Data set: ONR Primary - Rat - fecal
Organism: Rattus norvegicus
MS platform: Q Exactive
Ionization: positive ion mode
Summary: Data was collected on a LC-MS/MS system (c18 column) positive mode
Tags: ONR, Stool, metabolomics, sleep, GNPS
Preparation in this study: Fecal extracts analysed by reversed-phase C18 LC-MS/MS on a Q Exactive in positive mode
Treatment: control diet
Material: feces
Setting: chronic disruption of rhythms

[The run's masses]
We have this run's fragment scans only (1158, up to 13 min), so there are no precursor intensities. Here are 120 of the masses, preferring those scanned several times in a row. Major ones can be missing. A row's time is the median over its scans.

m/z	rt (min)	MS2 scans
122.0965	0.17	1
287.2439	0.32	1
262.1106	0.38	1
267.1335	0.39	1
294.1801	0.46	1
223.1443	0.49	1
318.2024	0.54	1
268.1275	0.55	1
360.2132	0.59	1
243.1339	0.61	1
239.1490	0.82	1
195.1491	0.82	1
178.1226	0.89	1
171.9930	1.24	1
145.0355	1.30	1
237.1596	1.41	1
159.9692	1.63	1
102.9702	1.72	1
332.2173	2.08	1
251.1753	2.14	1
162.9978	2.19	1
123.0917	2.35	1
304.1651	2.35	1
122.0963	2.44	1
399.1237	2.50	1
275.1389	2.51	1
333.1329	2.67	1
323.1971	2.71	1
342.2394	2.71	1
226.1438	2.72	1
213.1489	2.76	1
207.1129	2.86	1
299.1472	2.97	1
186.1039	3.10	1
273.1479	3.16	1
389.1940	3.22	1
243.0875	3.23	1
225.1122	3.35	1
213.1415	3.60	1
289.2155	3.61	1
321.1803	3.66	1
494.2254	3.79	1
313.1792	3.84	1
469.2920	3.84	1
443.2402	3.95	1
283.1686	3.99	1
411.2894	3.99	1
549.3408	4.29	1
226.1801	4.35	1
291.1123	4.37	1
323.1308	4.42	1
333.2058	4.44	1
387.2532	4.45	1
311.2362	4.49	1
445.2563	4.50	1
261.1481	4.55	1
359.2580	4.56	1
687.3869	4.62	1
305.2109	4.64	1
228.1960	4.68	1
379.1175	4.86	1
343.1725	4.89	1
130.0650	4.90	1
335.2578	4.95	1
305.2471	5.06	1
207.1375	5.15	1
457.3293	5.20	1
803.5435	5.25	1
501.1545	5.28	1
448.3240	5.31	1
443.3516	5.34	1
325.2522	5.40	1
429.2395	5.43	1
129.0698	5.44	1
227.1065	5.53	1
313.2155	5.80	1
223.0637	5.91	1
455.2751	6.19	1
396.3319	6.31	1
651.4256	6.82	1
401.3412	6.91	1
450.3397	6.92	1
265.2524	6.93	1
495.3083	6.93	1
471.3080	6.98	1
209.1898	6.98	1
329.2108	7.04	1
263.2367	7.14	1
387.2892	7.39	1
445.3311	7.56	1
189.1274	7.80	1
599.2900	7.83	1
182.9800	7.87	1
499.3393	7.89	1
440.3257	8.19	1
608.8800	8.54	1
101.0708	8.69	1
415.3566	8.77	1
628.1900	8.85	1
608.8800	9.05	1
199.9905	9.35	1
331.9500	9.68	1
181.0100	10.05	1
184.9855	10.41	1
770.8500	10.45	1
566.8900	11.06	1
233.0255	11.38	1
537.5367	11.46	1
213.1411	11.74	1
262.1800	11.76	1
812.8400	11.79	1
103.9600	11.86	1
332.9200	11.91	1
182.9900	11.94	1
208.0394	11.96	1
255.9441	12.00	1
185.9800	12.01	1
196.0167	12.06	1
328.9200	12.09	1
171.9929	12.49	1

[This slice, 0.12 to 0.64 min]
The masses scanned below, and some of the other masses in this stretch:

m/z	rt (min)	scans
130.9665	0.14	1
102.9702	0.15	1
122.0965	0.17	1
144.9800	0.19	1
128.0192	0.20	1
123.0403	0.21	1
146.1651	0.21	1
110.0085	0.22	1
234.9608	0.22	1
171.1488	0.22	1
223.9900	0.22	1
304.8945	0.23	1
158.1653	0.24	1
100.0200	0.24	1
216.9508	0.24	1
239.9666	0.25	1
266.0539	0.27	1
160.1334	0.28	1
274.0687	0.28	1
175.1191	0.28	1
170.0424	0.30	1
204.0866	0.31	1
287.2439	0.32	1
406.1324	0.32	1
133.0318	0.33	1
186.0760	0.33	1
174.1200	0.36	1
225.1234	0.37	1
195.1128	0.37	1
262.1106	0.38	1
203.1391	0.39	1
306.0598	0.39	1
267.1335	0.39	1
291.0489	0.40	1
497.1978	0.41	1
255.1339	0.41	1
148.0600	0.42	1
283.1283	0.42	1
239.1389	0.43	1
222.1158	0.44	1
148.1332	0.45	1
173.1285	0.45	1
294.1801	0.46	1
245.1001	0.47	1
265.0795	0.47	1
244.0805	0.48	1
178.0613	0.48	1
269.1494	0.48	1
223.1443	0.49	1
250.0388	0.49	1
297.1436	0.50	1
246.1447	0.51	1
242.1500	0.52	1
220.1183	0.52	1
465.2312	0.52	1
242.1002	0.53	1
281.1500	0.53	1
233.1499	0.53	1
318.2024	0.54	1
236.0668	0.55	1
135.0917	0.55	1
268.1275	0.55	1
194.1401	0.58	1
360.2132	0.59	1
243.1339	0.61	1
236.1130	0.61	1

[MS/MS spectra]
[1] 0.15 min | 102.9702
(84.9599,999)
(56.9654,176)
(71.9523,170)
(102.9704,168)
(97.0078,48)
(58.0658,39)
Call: Reads as inorganic or metal-containing ion. (p = 0.80)

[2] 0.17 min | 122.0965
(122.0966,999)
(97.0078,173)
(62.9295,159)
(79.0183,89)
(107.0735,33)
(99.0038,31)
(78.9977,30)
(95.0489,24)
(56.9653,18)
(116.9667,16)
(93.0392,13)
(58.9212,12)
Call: Best ion formula, uncertain: C8H12N+.

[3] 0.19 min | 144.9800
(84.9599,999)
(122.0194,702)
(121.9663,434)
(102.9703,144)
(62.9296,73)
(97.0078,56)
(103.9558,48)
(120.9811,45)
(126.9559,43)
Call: Reads as inorganic or metal-containing ion. (p = 0.80)

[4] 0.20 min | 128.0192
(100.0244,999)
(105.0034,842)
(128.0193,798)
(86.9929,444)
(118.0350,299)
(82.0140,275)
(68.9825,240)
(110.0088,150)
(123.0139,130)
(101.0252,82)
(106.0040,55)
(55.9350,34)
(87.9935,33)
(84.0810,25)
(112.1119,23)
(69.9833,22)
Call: Likely magnesium adduct ion: MgC3H6NO3+. (p = 0.73)

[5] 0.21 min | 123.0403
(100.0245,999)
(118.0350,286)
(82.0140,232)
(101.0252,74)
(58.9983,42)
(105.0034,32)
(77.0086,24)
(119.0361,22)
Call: Likely magnesium adduct ion: MgC4H7N2O+. (p = 0.89)

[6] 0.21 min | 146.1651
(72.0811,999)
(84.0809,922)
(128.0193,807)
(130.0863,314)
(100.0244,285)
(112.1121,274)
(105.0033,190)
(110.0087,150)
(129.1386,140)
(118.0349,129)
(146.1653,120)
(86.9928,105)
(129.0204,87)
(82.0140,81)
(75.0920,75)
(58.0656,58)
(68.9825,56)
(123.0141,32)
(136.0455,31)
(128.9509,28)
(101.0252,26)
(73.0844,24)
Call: [M+H]+ of C7H19N3: spermidine, NCCCCNCCCN. Much of the strong signal is not assigned to this ion.

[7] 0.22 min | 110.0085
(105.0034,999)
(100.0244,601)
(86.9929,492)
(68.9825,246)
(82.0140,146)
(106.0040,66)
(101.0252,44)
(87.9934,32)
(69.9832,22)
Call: Likely magnesium adduct ion: MgC3H4NO2+. (p = 0.96)

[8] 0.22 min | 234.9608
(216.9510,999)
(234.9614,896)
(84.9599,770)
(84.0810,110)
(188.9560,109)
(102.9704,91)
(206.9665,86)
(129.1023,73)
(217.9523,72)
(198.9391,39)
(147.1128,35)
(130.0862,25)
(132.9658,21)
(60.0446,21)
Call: Reads as inorganic or metal-containing ion. (p = 0.80)

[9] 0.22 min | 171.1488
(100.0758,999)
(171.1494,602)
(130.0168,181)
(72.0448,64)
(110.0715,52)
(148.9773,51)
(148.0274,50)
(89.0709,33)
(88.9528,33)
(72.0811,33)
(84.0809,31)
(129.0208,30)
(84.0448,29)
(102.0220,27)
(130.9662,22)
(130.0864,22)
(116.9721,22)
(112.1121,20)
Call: Ion formula C9H19N2O+; adduct and structure open. A better scan would help confirm this. (p = 0.96).
Annotated peaks:
m/z 72.0448 C3H6NO+ (loss of C6H13N)
m/z 100.0758 C5H10NO+ (loss of C4H9N)
m/z 171.1494 C9H19N2O+ (precursor)

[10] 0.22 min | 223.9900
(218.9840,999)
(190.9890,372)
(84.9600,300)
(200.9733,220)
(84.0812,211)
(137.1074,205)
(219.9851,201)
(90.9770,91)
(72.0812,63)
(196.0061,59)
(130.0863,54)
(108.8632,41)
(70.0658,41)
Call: Reads as metal adduct ion. (p = 0.58)

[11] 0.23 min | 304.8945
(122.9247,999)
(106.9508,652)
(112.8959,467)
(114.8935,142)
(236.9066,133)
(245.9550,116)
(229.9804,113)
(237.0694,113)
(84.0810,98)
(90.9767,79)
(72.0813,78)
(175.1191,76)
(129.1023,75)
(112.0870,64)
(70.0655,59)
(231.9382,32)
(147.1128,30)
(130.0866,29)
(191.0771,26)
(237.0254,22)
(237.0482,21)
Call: Reads as inorganic or metal-containing ion. A better scan would help confirm this. (p = 0.65)

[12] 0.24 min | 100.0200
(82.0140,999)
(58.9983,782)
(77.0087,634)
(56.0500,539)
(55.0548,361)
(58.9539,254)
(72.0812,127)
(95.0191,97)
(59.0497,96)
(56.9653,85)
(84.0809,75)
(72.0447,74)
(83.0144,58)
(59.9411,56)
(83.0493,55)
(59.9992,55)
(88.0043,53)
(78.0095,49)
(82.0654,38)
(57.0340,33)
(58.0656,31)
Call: No confident match or formula.

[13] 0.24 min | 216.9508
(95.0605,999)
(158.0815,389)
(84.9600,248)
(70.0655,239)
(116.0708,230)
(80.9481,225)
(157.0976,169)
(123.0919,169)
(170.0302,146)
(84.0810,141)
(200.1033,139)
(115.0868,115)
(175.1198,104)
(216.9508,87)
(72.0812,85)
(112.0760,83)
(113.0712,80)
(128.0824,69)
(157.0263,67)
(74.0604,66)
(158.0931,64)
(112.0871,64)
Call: Reads as inorganic or metal-containing ion. A better scan would help confirm this. (p = 0.78)

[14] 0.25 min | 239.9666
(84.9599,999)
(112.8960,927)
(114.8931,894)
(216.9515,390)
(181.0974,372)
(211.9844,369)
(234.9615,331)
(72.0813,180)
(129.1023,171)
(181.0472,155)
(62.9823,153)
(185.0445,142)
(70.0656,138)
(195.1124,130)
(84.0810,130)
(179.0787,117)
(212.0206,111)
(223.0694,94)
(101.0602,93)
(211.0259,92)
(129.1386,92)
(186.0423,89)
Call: Reads as inorganic or metal-containing ion. A better scan would help confirm this. (p = 0.78)

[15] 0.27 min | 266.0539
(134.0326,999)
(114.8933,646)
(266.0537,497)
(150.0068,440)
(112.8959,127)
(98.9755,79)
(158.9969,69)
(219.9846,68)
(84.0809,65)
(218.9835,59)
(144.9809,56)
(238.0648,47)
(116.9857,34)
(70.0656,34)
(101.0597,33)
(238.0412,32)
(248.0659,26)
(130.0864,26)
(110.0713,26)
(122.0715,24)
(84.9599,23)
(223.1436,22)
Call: Ion C9H13KN3O4+, likely [M+K]+ of C9H13N3O4; structure open. A better scan would help confirm this. (p = 0.78).
Possible structures for C9H13N3O4 [M+K]+ (probability):
Deoxycytidine, N=c1ccn(C2CC(O)C(CO)O2)c(O)n1: 23%
none of these: 77%
Annotated peaks:
m/z 84.0809 C5H10N+
m/z 150.0068 C4H5KN3O+
m/z 266.0537 C9H13KN3O4+ (precursor)

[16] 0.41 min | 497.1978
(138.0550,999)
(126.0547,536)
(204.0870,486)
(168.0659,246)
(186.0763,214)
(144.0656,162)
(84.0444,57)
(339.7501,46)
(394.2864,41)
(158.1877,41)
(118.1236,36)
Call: (NAG)(NAM)-None, C19H32N2O13, [M+H]+, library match (level 2). SMILES CC(=O)NC1C(OC2C(CO)OC(O)C(NC(C)=O)C2OC(C)C(=O)O)OC(CO)C(O)C1O.
Annotated peaks:
m/z 126.0547 C6H8NO2+
m/z 138.0550 C7H8NO2+
m/z 144.0656 C6H10NO3+
m/z 168.0659 C8H10NO3+
m/z 186.0763 C8H12NO4+
m/z 204.0870 C8H14NO5+ HexNAc oxonium

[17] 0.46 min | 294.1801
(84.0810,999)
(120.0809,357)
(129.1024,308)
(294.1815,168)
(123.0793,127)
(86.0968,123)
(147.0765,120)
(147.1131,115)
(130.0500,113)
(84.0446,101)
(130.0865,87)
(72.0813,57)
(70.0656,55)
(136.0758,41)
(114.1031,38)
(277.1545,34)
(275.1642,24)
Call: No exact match. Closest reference: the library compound, NCCCCC(NC(=O)Cc1ccccc1)C(=O)O ([M+H]+ 265.1547), shifted by +29.0265 (+CH3N). Formula C15H23N3O3, [M+H]+. The link is tentative.
Annotated peaks:
m/z 84.0810 C5H10N+
m/z 120.0809 C8H10N+
m/z 129.1024 C6H13N2O+
m/z 130.0865 C6H12NO2+
m/z 136.0758 C8H10NO+
m/z 147.1131 C6H15N2O2+
m/z 277.1545 C15H21N2O3+ (loss of NH3)
m/z 294.1815 C15H24N3O3+ (precursor)

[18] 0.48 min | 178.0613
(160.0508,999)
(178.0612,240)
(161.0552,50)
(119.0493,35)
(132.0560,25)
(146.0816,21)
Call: Ion C8H8N3O2+, likely [M+H]+ of C8H7N3O2; structure open. (p = 0.76).
Annotated peaks:
m/z 160.0508 C8H6N3O+ (loss of H2O)
m/z 178.0612 C8H8N3O2+ (precursor)

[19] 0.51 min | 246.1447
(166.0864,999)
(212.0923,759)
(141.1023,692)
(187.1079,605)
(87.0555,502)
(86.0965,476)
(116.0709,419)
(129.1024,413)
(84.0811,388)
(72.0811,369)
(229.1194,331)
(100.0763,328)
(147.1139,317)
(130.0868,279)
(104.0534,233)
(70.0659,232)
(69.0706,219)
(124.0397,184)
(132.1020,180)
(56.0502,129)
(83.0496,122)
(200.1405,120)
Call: Ion C10H20N3O4+, likely [M+H]+ of C10H19N3O4; structure open. (p = 0.98).
Possible structures for C10H19N3O4 [M+H]+ (probability):
Asparaginyl-Isoleucine, CCC(C)C(NC(=O)C(N)CC(N)=O)C(=O)O: 11%
Asn-Leu, CC(C)CC(NC(=O)C(N)CC(N)=O)C(=O)O: 5%
none of these: 84%
Annotated peaks:
m/z 56.0502 C3H6N+
m/z 69.0706 C5H9+
m/z 70.0659 C4H8N+
m/z 72.0811 C4H10N+
m/z 83.0496 C5H7O+
m/z 84.0811 C5H10N+
m/z 86.0965 C5H12N+
m/z 87.0555 C3H7N2O+
m/z 100.0763 C5H10NO+
m/z 116.0709 C5H10NO2+
m/z 124.0397 C6H6NO2+
m/z 129.1024 C6H13N2O+
m/z 130.0868 C6H12NO2+
m/z 132.1020 C6H14NO2+
m/z 141.1023 C7H13N2O+
m/z 147.1139 C6H15N2O2+ (loss of C4H5NO2)
m/z 166.0864 C9H12NO2+
m/z 187.1079 C8H15N2O3+ (loss of C2H5NO)
m/z 200.1405 C9H18N3O2+ (loss of CH2O2)
m/z 229.1194 C10H17N2O4+ (loss of NH3)

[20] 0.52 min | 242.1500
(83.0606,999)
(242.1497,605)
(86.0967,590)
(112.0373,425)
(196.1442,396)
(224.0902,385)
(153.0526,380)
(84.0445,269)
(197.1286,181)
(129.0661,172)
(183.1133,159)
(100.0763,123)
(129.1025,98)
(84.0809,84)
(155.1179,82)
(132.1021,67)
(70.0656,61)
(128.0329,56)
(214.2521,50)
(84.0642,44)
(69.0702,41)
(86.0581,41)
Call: Ion formula C11H20N3O3+; adduct and structure open. (p = 0.99).
Possible structures (probability):
Gln-Leu, CC(C)CC(NC(=O)C(N)CCC(N)=O)C(=O)O as [M+H-H2O]+: 8%
CC(C)CC1NC(=O)C(CCC(N)=O)NC1=O as [M+H]+: 6%
Gln-Ile, CCC(C)C(NC(=O)C(N)CCC(N)=O)C(=O)O as [M+H-H2O]+: 3%
none of these: 83%
Annotated peaks:
m/z 69.0702 C5H9+
m/z 70.0656 C4H8N+
m/z 83.0606 C4H7N2+
m/z 84.0445 C4H6NO+
m/z 84.0809 C5H10N+
m/z 86.0967 C5H12N+
m/z 100.0763 C5H10NO+
m/z 129.0661 C5H9N2O2+
m/z 129.1025 C6H13N2O+
m/z 132.1021 C6H14NO2+
m/z 153.0526 C6H7N3O2+•
m/z 155.1179 C8H15N2O+ (loss of C3H5NO2)
m/z 183.1133 C9H15N2O2+ (loss of C2H5NO)
m/z 196.1442 C10H18N3O+ (loss of CH2O2)
m/z 197.1286 C10H17N2O2+ (loss of CH3NO)
m/z 242.1497 C11H20N3O3+ (precursor)

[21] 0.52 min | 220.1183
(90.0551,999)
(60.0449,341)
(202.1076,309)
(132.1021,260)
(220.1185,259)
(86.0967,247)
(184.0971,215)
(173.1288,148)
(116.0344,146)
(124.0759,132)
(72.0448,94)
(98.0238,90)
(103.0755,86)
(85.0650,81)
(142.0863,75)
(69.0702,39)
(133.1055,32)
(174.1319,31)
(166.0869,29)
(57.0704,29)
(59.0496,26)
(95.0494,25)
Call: [M+H]+ of C9H17NO5. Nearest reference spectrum pantothenic acid, CC(C)(CO)C(O)C(=O)NCCC(=O)O; the fit is partial, so an isomer is as likely.
Annotated peaks:
m/z 57.0704 C4H9+
m/z 59.0496 C3H7O+
m/z 69.0702 C5H9+
m/z 72.0448 C3H6NO+
m/z 85.0650 C5H9O+
m/z 86.0967 C5H12N+
m/z 90.0551 C3H8NO2+
m/z 95.0494 C6H7O+
m/z 98.0238 C4H4NO2+
m/z 103.0755 C5H11O2+
m/z 116.0344 C4H6NO3+
m/z 124.0759 C7H10NO+
m/z 142.0863 C7H12NO2+ (loss of C2H6O3)
m/z 166.0869 C9H12NO2+ (loss of 3 H2O)
m/z 184.0971 C9H14NO3+ (loss of 2 H2O)
m/z 202.1076 C9H16NO4+ (loss of H2O)
m/z 220.1185 C9H18NO5+ (precursor)

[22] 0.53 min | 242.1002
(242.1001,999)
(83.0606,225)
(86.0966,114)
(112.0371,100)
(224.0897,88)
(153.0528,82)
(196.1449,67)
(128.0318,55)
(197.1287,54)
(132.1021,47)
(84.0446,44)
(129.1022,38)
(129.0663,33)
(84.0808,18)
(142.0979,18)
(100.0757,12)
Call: Elutes with scan 21, and the two masses fit one molecule, C9H17NO5, as [M+H]+ there and [M+Na]+ here. [M+Na]+ of C9H17NO5, probably pantothenic acid, CC(C)(CO)C(O)C(=O)NCCC(=O)O. (p = 0.87).
Possible structures for C9H17NO5 [M+Na]+ (probability):
pantothenic acid, CC(C)(CO)C(O)C(=O)NCCC(=O)O: 87%
none of these: 13%
Annotated peaks:
m/z 84.0446 C4H6NO+
m/z 84.0808 C5H10N+
m/z 86.0966 C5H12N+
m/z 100.0757 C5H10NO+
m/z 112.0371 C3H7NNaO2+
m/z 128.0318 C3H7NNaO3+
m/z 132.1021 C6H14NO2+
m/z 153.0528 C6H10NaO3+ (loss of C3H7NO2)
m/z 224.0897 C9H15NNaO4+ (loss of H2O)
m/z 242.1001 C9H17NNaO5+ (precursor)

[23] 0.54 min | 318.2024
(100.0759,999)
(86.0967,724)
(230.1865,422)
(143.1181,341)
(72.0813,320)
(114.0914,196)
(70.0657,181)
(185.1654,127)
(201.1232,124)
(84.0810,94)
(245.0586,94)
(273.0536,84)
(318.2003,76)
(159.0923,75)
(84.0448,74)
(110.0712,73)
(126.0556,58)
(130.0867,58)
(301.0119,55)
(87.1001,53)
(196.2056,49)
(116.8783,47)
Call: Ion formula C14H28N3O5+; adduct and structure open. (p = 0.98).
Annotated peaks:
m/z 70.0657 C4H8N+
m/z 72.0813 C4H10N+
m/z 84.0448 C4H6NO+
m/z 84.0810 C5H10N+
m/z 86.0967 C5H12N+
m/z 100.0759 C5H10NO+
m/z 110.0712 C5H8N3+
m/z 114.0914 C6H12NO+
m/z 126.0556 C6H8NO2+
m/z 130.0867 C6H12NO2+
m/z 143.1181 C7H15N2O+
m/z 159.0923 C10H11N2+
m/z 185.1654 C10H21N2O+
m/z 196.2056 C13H26N+
m/z 201.1232 C9H17N2O3+
m/z 230.1865 C11H24N3O2+ (loss of C3H4O3)
m/z 318.2003 C14H28N3O5+ (precursor)

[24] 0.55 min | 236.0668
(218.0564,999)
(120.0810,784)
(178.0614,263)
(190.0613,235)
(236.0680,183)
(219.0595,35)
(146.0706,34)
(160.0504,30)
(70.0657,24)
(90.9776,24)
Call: Best ion formula, uncertain: C10H10N3O4+. (p = 0.68).
Annotated peaks:
m/z 120.0810 C8H10N+
m/z 178.0614 C8H8N3O2+ (loss of C2H2O2)
m/z 190.0613 C9H8N3O2+ (loss of CH2O2)
m/z 218.0564 C10H8N3O3+ (loss of H2O)
m/z 236.0680 C10H10N3O4+ (precursor)

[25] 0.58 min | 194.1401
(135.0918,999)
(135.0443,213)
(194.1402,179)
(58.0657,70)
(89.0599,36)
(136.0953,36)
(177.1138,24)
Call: Ion C9H16N5+, likely [M+H]+ of C9H15N5; structure open. (p = 0.92).
Annotated peaks:
m/z 58.0657 C3H8N+
m/z 135.0918 C8H11N2+ (loss of CH5N3)
m/z 194.1402 C9H16N5+ (precursor)

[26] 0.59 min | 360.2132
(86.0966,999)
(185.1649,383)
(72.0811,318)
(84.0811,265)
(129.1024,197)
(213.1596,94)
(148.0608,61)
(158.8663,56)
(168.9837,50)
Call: Ion C16H30N3O6+, likely [M+H]+ of C16H29N3O6; structure open. (p = 0.95).
Possible structures for C16H29N3O6 [M+H]+ (probability):
Ile-Val-Glu, CCC(C)C(N)C(=O)NC(C(=O)NC(CCC(=O)O)C(=O)O)C(C)C: 48%
Leu-Val-Glu, CC(C)CC(N)C(=O)NC(C(=O)NC(CCC(=O)O)C(=O)O)C(C)C: 6%
Val-Ile-Glu, CCC(C)C(NC(=O)C(N)C(C)C)C(=O)NC(CCC(=O)O)C(=O)O: 4%
none of these: 42%
Annotated peaks:
m/z 72.0811 C4H10N+
m/z 84.0811 C5H10N+
m/z 86.0966 C5H12N+
m/z 129.1024 C6H13N2O+
m/z 148.0608 C5H10NO4+
m/z 185.1649 C10H21N2O+
m/z 213.1596 C11H21N2O2+

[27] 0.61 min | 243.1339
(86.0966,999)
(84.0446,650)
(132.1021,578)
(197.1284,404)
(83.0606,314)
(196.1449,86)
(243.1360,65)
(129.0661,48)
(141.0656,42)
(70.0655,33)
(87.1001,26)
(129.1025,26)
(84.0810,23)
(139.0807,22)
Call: Ion formula C11H19N2O4+; adduct and structure open. (p = 1.00).
Annotated peaks:
m/z 83.0606 C4H7N2+
m/z 84.0446 C4H6NO+
m/z 86.0966 C5H12N+
m/z 129.0661 C5H9N2O2+
m/z 132.1021 C6H14NO2+
m/z 141.0656 C6H9N2O2+
m/z 197.1284 C10H17N2O2+ (loss of CH2O2)
m/z 243.1360 C11H19N2O4+ (precursor)

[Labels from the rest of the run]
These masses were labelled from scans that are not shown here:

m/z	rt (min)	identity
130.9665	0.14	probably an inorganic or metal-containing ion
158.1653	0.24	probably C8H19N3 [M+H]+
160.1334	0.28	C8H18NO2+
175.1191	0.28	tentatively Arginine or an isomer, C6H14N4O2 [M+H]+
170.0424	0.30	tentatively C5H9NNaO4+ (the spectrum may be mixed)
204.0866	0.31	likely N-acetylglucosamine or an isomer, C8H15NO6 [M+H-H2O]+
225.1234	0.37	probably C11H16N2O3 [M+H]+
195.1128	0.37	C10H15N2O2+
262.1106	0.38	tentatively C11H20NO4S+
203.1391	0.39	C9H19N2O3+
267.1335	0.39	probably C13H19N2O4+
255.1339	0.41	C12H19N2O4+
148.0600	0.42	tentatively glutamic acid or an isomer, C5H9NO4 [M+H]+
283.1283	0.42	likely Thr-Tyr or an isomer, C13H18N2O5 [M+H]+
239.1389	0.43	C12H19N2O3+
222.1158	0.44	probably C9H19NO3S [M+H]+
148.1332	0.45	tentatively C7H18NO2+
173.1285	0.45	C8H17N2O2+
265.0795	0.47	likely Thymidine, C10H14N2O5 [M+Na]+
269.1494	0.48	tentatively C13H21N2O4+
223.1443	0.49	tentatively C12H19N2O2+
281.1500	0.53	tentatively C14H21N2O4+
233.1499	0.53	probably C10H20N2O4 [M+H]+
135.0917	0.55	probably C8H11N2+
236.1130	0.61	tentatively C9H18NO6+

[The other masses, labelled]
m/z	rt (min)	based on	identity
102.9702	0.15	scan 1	probably an inorganic or metal-containing ion
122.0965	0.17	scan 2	tentatively C8H12N+
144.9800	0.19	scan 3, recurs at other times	probably an inorganic or metal-containing ion (perhaps background, or a peak's tail)
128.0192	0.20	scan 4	probably a magnesium adduct ion
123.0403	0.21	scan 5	probably a magnesium adduct ion
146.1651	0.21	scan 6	likely spermidine, C7H19N3 [M+H]+ (the spectrum may be mixed)
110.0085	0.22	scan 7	probably a magnesium adduct ion
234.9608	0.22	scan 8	probably an inorganic or metal-containing ion
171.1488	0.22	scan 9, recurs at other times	probably C9H19N2O+ (perhaps background, or a peak's tail)
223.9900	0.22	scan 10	probably a metal adduct ion
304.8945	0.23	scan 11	probably an inorganic or metal-containing ion
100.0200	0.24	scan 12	unassigned
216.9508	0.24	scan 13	probably an inorganic or metal-containing ion
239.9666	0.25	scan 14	probably an inorganic or metal-containing ion
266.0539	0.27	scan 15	probably C9H13N3O4 [M+K]+
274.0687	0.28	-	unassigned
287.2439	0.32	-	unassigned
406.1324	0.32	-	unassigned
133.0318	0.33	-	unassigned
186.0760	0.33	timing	probably [M+H-2H2O]+ of the molecule that gives 204.0866 (likely N-acetylglucosamine or an isomer)
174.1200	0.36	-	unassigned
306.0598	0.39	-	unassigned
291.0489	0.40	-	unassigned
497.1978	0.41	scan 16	putatively (NAG)(NAM)-None, C19H32N2O13 [M+H]+
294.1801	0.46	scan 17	probably C15H23N3O3 [M+H]+
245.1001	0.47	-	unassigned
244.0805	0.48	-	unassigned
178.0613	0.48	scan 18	probably C8H7N3O2 [M+H]+
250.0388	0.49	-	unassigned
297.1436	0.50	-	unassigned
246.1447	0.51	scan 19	probably C10H19N3O4 [M+H]+
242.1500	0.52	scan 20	C11H20N3O3+
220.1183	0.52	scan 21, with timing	probably [M+H]+ of the molecule that gives 242.1002 (likely pantothenic acid)
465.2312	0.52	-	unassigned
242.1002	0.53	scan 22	likely pantothenic acid, C9H17NO5 [M+Na]+
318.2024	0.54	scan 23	C14H28N3O5+
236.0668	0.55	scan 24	tentatively C10H10N3O4+
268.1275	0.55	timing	probably [M+Na]+ of the molecule that gives 246.1447 (C10H19N3O4)
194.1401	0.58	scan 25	probably C9H15N5 [M+H]+
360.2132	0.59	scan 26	probably C16H29N3O6 [M+H]+
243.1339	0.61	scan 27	C11H19N2O4+

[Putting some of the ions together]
- At 0.31 min, 2 masses probably come from one molecule, likely N-acetylglucosamine or an isomer (C8H15NO6): 204.0866 [M+H-H2O]+ and 186.0760 [M+H-2H2O]+.
- At 0.51 min, 2 masses probably come from one molecule, C10H19N3O4: 246.1447 [M+H]+ and 268.1275 [M+Na]+.
- At 0.53 min, 2 masses probably come from one molecule, likely pantothenic acid (C9H17NO5): 242.1002 [M+Na]+ and 220.1183 [M+H]+.